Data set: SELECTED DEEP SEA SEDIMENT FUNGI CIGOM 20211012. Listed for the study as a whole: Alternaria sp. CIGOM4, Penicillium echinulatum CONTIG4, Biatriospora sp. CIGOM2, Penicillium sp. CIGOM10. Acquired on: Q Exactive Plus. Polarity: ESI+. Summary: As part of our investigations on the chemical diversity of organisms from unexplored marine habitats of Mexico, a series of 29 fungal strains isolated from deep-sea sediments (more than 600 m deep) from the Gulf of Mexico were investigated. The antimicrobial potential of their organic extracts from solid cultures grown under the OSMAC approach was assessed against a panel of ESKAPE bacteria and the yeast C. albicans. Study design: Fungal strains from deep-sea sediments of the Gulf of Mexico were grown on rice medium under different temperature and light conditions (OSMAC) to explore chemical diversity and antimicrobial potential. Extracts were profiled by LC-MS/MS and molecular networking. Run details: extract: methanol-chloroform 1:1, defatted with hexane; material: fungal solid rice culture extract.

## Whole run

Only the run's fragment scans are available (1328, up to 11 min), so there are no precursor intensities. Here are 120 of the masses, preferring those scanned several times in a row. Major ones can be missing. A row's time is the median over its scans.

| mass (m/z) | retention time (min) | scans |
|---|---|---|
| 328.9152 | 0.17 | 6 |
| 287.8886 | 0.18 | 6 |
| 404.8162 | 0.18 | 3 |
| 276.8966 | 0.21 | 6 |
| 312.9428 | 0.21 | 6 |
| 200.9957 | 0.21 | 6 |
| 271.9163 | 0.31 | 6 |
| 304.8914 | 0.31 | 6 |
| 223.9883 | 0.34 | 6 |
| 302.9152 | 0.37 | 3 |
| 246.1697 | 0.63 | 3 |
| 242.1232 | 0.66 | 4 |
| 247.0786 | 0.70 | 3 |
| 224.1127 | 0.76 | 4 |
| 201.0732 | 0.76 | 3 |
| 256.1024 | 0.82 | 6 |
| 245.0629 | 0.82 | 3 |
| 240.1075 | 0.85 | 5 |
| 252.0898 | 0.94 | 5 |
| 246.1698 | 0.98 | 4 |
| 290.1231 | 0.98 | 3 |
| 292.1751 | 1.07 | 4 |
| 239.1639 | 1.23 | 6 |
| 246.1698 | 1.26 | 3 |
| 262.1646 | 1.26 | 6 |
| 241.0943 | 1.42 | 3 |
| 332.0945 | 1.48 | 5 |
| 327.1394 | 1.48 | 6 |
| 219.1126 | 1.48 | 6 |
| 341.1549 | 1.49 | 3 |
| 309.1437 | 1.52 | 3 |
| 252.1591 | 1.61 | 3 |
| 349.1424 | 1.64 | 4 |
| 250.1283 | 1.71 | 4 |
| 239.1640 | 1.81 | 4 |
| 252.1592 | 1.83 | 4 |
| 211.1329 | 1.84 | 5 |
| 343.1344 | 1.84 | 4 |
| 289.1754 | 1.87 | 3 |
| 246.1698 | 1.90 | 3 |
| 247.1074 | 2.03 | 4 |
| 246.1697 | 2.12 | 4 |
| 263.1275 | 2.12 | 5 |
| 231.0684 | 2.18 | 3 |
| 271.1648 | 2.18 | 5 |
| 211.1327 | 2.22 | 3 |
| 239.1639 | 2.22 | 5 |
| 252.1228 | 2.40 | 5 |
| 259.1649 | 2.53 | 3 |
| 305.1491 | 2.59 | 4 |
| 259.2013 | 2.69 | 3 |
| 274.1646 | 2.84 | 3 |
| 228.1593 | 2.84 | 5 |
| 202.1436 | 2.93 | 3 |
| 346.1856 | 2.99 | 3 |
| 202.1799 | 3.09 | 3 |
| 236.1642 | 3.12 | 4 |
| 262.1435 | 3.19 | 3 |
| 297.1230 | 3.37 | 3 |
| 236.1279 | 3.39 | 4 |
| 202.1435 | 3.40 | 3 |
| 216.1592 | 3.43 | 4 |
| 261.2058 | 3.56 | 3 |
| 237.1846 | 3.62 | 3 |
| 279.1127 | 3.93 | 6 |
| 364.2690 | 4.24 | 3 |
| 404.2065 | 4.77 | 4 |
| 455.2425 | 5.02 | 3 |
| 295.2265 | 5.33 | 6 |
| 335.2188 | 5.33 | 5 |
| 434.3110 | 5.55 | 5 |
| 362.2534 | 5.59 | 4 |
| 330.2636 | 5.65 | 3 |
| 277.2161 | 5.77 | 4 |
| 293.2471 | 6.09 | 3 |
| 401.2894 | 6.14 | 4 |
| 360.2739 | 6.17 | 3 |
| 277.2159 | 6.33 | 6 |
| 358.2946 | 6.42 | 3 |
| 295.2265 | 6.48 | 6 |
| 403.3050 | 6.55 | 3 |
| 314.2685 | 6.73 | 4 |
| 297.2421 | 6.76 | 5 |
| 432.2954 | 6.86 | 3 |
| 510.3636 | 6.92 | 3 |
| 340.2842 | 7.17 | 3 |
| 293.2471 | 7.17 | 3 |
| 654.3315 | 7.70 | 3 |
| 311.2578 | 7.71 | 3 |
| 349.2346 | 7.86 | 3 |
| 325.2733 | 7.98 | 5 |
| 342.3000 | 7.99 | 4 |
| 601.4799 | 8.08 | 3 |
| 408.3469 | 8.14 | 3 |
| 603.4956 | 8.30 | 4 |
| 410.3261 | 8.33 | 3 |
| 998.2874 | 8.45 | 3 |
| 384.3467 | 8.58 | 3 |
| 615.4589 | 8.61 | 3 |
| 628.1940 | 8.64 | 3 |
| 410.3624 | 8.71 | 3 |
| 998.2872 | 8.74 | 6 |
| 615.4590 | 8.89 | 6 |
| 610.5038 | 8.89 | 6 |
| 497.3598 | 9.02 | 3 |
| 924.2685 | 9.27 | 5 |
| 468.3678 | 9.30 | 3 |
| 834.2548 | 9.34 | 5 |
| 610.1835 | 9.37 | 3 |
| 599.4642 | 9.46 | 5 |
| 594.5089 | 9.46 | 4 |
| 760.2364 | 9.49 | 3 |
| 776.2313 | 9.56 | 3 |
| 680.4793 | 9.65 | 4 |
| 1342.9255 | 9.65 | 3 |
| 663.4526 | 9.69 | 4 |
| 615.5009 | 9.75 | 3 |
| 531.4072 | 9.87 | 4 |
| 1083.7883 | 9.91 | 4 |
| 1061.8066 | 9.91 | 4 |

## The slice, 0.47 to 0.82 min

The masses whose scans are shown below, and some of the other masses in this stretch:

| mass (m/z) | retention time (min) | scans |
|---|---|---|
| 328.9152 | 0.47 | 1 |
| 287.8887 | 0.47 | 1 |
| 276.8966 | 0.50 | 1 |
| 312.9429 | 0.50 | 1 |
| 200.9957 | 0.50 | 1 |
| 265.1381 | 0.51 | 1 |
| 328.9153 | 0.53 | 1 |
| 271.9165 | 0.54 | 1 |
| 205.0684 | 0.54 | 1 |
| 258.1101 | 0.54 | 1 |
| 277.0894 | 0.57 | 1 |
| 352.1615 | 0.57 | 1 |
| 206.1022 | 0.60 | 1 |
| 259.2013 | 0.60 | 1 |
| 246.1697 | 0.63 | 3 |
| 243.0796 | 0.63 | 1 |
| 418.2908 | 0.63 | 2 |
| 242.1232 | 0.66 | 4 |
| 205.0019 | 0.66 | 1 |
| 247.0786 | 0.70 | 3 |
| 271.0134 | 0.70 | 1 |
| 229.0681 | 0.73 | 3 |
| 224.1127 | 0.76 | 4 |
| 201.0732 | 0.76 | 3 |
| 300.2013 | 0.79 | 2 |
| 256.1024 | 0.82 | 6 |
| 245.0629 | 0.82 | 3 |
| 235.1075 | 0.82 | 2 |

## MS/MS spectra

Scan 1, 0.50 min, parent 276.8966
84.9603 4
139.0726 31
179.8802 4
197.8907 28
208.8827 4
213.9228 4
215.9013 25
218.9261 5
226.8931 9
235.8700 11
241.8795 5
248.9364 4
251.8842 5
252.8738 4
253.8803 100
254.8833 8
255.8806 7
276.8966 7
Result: Likely inorganic or metal-containing ion. (p = 0.80)

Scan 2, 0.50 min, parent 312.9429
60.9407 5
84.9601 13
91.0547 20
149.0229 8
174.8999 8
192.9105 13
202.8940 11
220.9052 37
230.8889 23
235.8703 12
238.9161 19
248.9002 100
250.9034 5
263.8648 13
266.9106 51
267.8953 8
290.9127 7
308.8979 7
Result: Likely inorganic or metal-containing ion. (p = 0.80)

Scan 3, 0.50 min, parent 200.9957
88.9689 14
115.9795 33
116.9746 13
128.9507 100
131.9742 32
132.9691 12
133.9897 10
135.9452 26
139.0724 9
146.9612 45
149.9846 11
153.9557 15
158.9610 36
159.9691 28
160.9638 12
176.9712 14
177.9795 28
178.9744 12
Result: Likely inorganic or metal-containing ion. (p = 0.80)

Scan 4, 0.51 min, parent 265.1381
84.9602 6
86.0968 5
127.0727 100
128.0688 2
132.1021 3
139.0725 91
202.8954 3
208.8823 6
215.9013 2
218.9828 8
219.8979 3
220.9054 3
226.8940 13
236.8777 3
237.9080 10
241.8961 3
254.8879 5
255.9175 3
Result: Ion formula probably C7H13N12+. This spectrum alone may not be enough to confirm it. (p = 0.60).
Chance of each structure for C7H12N12 [M+H]+:
Nc1nc(N)nc(NCNc2nc(N)nc(N)n2)n1, p=0.38
something else, p=0.62

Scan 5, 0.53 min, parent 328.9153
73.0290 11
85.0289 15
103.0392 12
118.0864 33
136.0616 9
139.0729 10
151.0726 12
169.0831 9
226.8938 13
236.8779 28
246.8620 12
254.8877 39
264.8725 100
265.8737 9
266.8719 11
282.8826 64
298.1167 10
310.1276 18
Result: Likely inorganic or metal-containing ion. (p = 0.80)

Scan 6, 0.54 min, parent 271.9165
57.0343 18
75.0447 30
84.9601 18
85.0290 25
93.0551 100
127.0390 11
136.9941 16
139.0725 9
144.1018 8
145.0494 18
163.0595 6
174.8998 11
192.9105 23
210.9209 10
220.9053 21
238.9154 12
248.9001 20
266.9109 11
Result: Likely inorganic or metal-containing ion. This scan alone may not settle the call. (p = 0.78)

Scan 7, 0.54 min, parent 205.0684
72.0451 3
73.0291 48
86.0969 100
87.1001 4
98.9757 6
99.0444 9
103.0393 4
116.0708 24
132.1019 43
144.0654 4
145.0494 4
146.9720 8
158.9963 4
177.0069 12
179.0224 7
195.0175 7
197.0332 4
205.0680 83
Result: Formula: undetermined. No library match.

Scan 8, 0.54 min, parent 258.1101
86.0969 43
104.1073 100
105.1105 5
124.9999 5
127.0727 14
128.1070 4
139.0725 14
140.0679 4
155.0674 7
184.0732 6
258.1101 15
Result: Small ions: 104.1073 C5H14NO+, 86.0969 C5H12N+. Ranked ion formulas (unconfirmed): C8H21NO6P+ 0.34. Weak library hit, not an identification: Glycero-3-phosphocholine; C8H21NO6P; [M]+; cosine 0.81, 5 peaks.

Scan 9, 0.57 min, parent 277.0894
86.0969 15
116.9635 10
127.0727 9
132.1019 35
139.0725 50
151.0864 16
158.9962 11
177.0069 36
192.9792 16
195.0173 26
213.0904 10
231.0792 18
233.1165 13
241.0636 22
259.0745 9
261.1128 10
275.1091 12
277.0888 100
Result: Small ions: 151.0864 C8H11N2O+, 86.0969 C5H12N+. Formula: undetermined. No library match.

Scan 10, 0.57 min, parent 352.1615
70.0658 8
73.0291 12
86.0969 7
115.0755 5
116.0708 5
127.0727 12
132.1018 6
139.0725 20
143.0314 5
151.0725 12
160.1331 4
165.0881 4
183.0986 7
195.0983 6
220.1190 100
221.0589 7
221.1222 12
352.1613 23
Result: Likely formula C15H21N5O5 ([M+H]+, ion C15H22N5O5+). (p = 0.84). Likely class: Purine nucleosides.
Assigned peaks:
m/z 352.1613 C15H22N5O5+ precursor
m/z 220.1190 C10H14N5O+
m/z 195.0983 C6H15N2O5+
m/z 183.0986 C5H15N2O5+
m/z 165.0881 C5H13N2O4+
m/z 160.1331 C8H18NO2+
m/z 151.0725 C4H11N2O4+
m/z 139.0725 C3H11N2O4+
m/z 132.1018 C6H14NO2+
m/z 116.0708 C5H10NO2+
m/z 115.0755 C6H11O2+
m/z 86.0969 C5H12N+
m/z 73.0291 C3H5O2+
m/z 70.0658 C4H8N+

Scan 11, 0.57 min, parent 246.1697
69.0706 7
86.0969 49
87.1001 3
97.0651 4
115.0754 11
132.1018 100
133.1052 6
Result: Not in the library, but it fragments like Leu-C7:0 (CCCCCCC(=O)NC(CC(C)C)C(=O)O) offset by +1.9793 = +O -CH2. That gives C12H23NO4 ([M+H]+). The link is tentative.
Assigned peaks:
m/z 132.1018 C6H14NO2+
m/z 115.0754 C6H11O2+
m/z 97.0651 C6H9O+
m/z 86.0969 C5H12N+
m/z 69.0706 C5H9+

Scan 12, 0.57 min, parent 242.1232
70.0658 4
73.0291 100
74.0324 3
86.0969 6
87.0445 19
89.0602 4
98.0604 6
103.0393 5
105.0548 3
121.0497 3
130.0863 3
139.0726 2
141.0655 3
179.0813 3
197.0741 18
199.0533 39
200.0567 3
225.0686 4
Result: Likely formula C8H16O7 ([M+NH4]+, ion C8H20NO7+). (p = 0.85).
Assigned peaks:
m/z 103.0393 C4H7O3+
m/z 89.0602 C4H9O2+
m/z 87.0445 C4H7O2+
m/z 73.0291 C3H5O2+

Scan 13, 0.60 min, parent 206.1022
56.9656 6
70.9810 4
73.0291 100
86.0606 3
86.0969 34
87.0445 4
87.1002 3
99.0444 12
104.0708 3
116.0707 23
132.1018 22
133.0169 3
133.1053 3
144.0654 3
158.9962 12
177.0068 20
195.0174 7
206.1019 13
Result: Likely formula C8H15NO5 ([M+H]+, ion C8H16NO5+). (p = 0.79).
Assigned peaks:
m/z 206.1019 C8H16NO5+ precursor
m/z 132.1018 C6H14NO2+ (C2H2O3 lost)
m/z 116.0707 C5H10NO2+ (C3H6O3 lost)
m/z 99.0444 C5H7O2+
m/z 86.0969 C5H12N+
m/z 73.0291 C3H5O2+

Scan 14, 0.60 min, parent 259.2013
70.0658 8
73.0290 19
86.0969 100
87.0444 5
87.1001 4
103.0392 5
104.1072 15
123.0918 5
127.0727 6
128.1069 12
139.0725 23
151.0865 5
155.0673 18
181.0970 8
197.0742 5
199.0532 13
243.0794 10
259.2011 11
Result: Ion formula probably C13H27N2O3+. (p = 0.57). Likely class: Carboxylic acids and derivatives.
Assigned peaks:
m/z 259.2011 C13H27N2O3+ precursor
m/z 128.1069 C7H14NO+
m/z 123.0918 C7H11N2+
m/z 104.1072 C5H14NO+
m/z 103.0392 C4H7O3+
m/z 87.0444 C4H7O2+
m/z 86.0969 C5H12N+
m/z 73.0290 C3H5O2+
m/z 70.0658 C4H8N+

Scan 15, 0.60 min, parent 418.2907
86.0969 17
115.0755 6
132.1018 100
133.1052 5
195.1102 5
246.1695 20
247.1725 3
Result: Small ions: 132.1018 C6H14NO2+, 115.0755 C6H11O2+, 86.0969 C5H12N+. Ranked ion formulas (unconfirmed): C20H40N3O6+ 0.22. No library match.

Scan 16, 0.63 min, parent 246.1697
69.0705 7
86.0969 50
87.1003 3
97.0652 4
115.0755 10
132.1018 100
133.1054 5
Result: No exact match. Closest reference: Leu-C7:0, CCCCCCC(=O)NC(CC(C)C)C(=O)O ([M+H]+ 244.1907), shifted by +1.9793 (+O -CH2). Ion C12H24NO4+, neutral C12H23NO4. The link is tentative.
Assigned peaks:
m/z 132.1018 C6H14NO2+
m/z 115.0755 C6H11O2+
m/z 97.0652 C6H9O+
m/z 86.0969 C5H12N+
m/z 69.0705 C5H9+

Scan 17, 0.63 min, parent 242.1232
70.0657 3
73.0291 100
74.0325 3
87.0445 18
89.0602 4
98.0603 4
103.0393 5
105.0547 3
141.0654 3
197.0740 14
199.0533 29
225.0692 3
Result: Likely formula C8H16O7 ([M+NH4]+, ion C8H20NO7+). (p = 0.86).
Assigned peaks:
m/z 103.0393 C4H7O3+
m/z 87.0445 C4H7O2+
m/z 73.0291 C3H5O2+

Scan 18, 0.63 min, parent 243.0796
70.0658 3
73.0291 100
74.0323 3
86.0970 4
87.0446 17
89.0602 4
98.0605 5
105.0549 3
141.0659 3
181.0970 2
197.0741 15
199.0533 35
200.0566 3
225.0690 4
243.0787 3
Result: Likely formula C10H14N2O3S ([M+H]+, ion C10H15N2O3S+). (p = 0.84).
Assigned peaks:
m/z 243.0787 C10H15N2O3S+ precursor
m/z 199.0533 C8H11N2O2S+ (C2H4O lost)
m/z 197.0741 C9H13N2OS+ (CH2O2 lost)
m/z 98.0605 C5H8NO+
m/z 87.0446 C4H7O2+
m/z 86.0970 C5H12N+
m/z 73.0291 C3H5O2+
Chance of each structure for C10H14N2O3S [M+H]+:
alpha-Dehydrobiotin, O=C(O)C=CCCC1SCC2NC(=O)NC21, p=0.25
something else, p=0.75

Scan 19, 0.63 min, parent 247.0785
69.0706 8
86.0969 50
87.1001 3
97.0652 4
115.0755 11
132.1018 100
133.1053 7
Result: Appears at about the same time as scan 12, and together they fit one molecule, C8H16O7, as [M+NH4]+ there and [M+Na]+ here. Going by this scan only: Small ions: 115.0755 C6H11O2+. Formula: undetermined. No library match.

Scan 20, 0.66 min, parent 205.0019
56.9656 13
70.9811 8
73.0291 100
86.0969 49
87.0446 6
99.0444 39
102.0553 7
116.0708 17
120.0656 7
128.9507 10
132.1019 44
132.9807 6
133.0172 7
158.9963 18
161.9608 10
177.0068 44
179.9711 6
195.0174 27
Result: Likely metal adduct ion. (p = 0.57)

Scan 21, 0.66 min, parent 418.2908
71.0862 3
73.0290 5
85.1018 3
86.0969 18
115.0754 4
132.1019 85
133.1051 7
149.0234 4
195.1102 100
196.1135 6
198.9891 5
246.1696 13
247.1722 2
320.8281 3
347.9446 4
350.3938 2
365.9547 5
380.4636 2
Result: Ranked ion formulas (unconfirmed): C20H40N3O6+ 0.53. If right, neutral C20H39N3O6, [M+H]+. Assuming C20H40N3O6+: assigned product ions: 246.1696 C12H24NO4+, 149.0234 C8H5O3+, 132.1019 C6H14NO2+, 115.0754 C6H11O2+, 86.0969 C5H12N+, 73.0290 C3H5O2+. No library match.

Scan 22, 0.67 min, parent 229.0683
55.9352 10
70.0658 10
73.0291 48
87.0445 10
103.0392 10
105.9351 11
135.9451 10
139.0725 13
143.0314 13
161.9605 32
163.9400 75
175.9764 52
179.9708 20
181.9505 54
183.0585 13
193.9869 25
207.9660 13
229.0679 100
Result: Small ions: 103.0392 C4H7O3+, 87.0445 C4H7O2+. Formula: undetermined. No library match.

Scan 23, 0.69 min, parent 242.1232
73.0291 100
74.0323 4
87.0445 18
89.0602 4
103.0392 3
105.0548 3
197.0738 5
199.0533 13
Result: Likely formula C8H16O7 ([M+NH4]+, ion C8H20NO7+). (p = 0.87).
Assigned peaks:
m/z 87.0445 C4H7O2+
m/z 73.0291 C3H5O2+

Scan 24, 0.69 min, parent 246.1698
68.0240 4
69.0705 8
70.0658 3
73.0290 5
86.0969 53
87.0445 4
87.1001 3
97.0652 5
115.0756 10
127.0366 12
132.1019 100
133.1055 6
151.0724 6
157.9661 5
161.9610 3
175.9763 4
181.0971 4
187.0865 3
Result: Ion formula C12H24NO4+; adduct and structure open. (p = 1.00). Likely class: Carboxylic acids and derivatives.
Assigned peaks:
m/z 132.1019 C6H14NO2+
m/z 115.0756 C6H11O2+
m/z 97.0652 C6H9O+
m/z 87.0445 C4H7O2+
m/z 86.0969 C5H12N+
m/z 73.0290 C3H5O2+
m/z 69.0705 C5H9+

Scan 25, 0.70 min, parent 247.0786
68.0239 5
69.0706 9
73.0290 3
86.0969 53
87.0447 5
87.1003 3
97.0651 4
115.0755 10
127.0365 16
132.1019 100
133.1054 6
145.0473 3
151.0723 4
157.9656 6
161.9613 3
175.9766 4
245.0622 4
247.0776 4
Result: Comes out with scan 12, and the two masses fit one molecule, C8H16O7, as [M+NH4]+ there and [M+Na]+ here. Without that clue: Small ions: 115.0755 C6H11O2+, 87.0447 C4H7O2+. Formula: undetermined. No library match.

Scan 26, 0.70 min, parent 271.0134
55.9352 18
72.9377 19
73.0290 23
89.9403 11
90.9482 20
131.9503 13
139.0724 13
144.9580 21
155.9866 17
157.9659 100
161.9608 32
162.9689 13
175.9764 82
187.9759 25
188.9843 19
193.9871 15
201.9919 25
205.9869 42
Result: Likely inorganic or metal-containing ion. (p = 0.80)

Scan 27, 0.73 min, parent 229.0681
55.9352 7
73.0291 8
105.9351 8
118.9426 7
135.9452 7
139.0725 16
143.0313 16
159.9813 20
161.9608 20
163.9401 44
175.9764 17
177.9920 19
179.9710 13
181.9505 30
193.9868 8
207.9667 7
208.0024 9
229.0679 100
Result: Formula: undetermined. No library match.

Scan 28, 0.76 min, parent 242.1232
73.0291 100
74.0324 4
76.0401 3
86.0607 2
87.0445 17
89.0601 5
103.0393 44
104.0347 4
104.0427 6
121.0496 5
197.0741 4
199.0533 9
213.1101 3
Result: Likely formula C8H16O7 ([M+NH4]+, ion C8H20NO7+). (p = 0.86).
Assigned peaks:
m/z 121.0496 C4H9O4+
m/z 103.0393 C4H7O3+
m/z 89.0601 C4H9O2+
m/z 87.0445 C4H7O2+
m/z 73.0291 C3H5O2+

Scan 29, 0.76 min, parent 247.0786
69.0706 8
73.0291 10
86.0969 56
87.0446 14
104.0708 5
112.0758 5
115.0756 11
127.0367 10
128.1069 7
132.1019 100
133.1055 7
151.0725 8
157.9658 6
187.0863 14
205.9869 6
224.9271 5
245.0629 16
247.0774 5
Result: Appears at about the same time as scan 12, and together they fit one molecule, C8H16O7, as [M+NH4]+ there and [M+Na]+ here. Without that clue: Small ions: 115.0756 C6H11O2+, 87.0446 C4H7O2+. Formula: undetermined. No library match.

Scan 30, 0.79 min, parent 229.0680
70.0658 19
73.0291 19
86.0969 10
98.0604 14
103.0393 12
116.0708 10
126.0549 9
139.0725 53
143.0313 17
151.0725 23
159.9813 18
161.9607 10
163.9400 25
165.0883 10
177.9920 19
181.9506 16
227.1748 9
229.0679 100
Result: Small ions: 126.0549 C6H8NO2+, 103.0393 C4H7O3+, 98.0604 C5H8NO+. Formula: undetermined. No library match.

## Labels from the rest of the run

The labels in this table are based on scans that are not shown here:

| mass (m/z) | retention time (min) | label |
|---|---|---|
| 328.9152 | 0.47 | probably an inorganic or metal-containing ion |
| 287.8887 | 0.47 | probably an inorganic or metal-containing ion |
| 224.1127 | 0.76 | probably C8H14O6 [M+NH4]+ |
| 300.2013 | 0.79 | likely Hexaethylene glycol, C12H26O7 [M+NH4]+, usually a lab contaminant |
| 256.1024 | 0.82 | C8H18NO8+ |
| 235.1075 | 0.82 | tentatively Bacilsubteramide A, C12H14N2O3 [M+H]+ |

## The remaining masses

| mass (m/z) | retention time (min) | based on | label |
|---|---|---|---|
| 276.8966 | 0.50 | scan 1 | probably an inorganic or metal-containing ion |
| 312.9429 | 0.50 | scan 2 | probably an inorganic or metal-containing ion |
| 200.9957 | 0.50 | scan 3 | probably an inorganic or metal-containing ion |
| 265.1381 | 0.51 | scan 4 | tentatively C7H13N12+ |
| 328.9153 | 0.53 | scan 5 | probably an inorganic or metal-containing ion |
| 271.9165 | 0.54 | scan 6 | probably an inorganic or metal-containing ion |
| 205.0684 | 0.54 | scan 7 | unknown |
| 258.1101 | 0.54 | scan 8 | unknown |
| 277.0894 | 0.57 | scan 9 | unknown |
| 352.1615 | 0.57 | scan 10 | probably C15H21N5O5 [M+H]+ |
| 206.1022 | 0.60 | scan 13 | probably C8H15NO5 [M+H]+ |
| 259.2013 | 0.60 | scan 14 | tentatively C13H27N2O3+ |
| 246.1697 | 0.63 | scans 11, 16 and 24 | probably C12H23NO4 [M+H]+ |
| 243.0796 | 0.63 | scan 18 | probably C10H14N2O3S [M+H]+ |
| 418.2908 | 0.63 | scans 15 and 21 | unknown |
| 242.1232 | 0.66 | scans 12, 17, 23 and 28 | probably C8H16O7 [M+NH4]+ |
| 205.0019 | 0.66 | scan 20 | probably a metal adduct ion |
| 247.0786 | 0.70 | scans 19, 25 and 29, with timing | probably [M+Na]+ of the molecule that gives 242.1232 (C8H16O7) |
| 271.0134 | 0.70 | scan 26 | probably an inorganic or metal-containing ion |
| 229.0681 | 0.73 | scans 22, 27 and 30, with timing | probably [M+Na]+ of the molecule that gives 224.1127 (C8H14O6) |
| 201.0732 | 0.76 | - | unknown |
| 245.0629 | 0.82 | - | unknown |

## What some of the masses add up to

- At 0.66 min, 2 masses probably come from one molecule, C8H16O7: 242.1232 [M+NH4]+ and 247.0786 [M+Na]+.
- At 0.76 min, 2 masses probably come from one molecule, C8H14O6: 224.1127 [M+NH4]+ and 229.0681 [M+Na]+.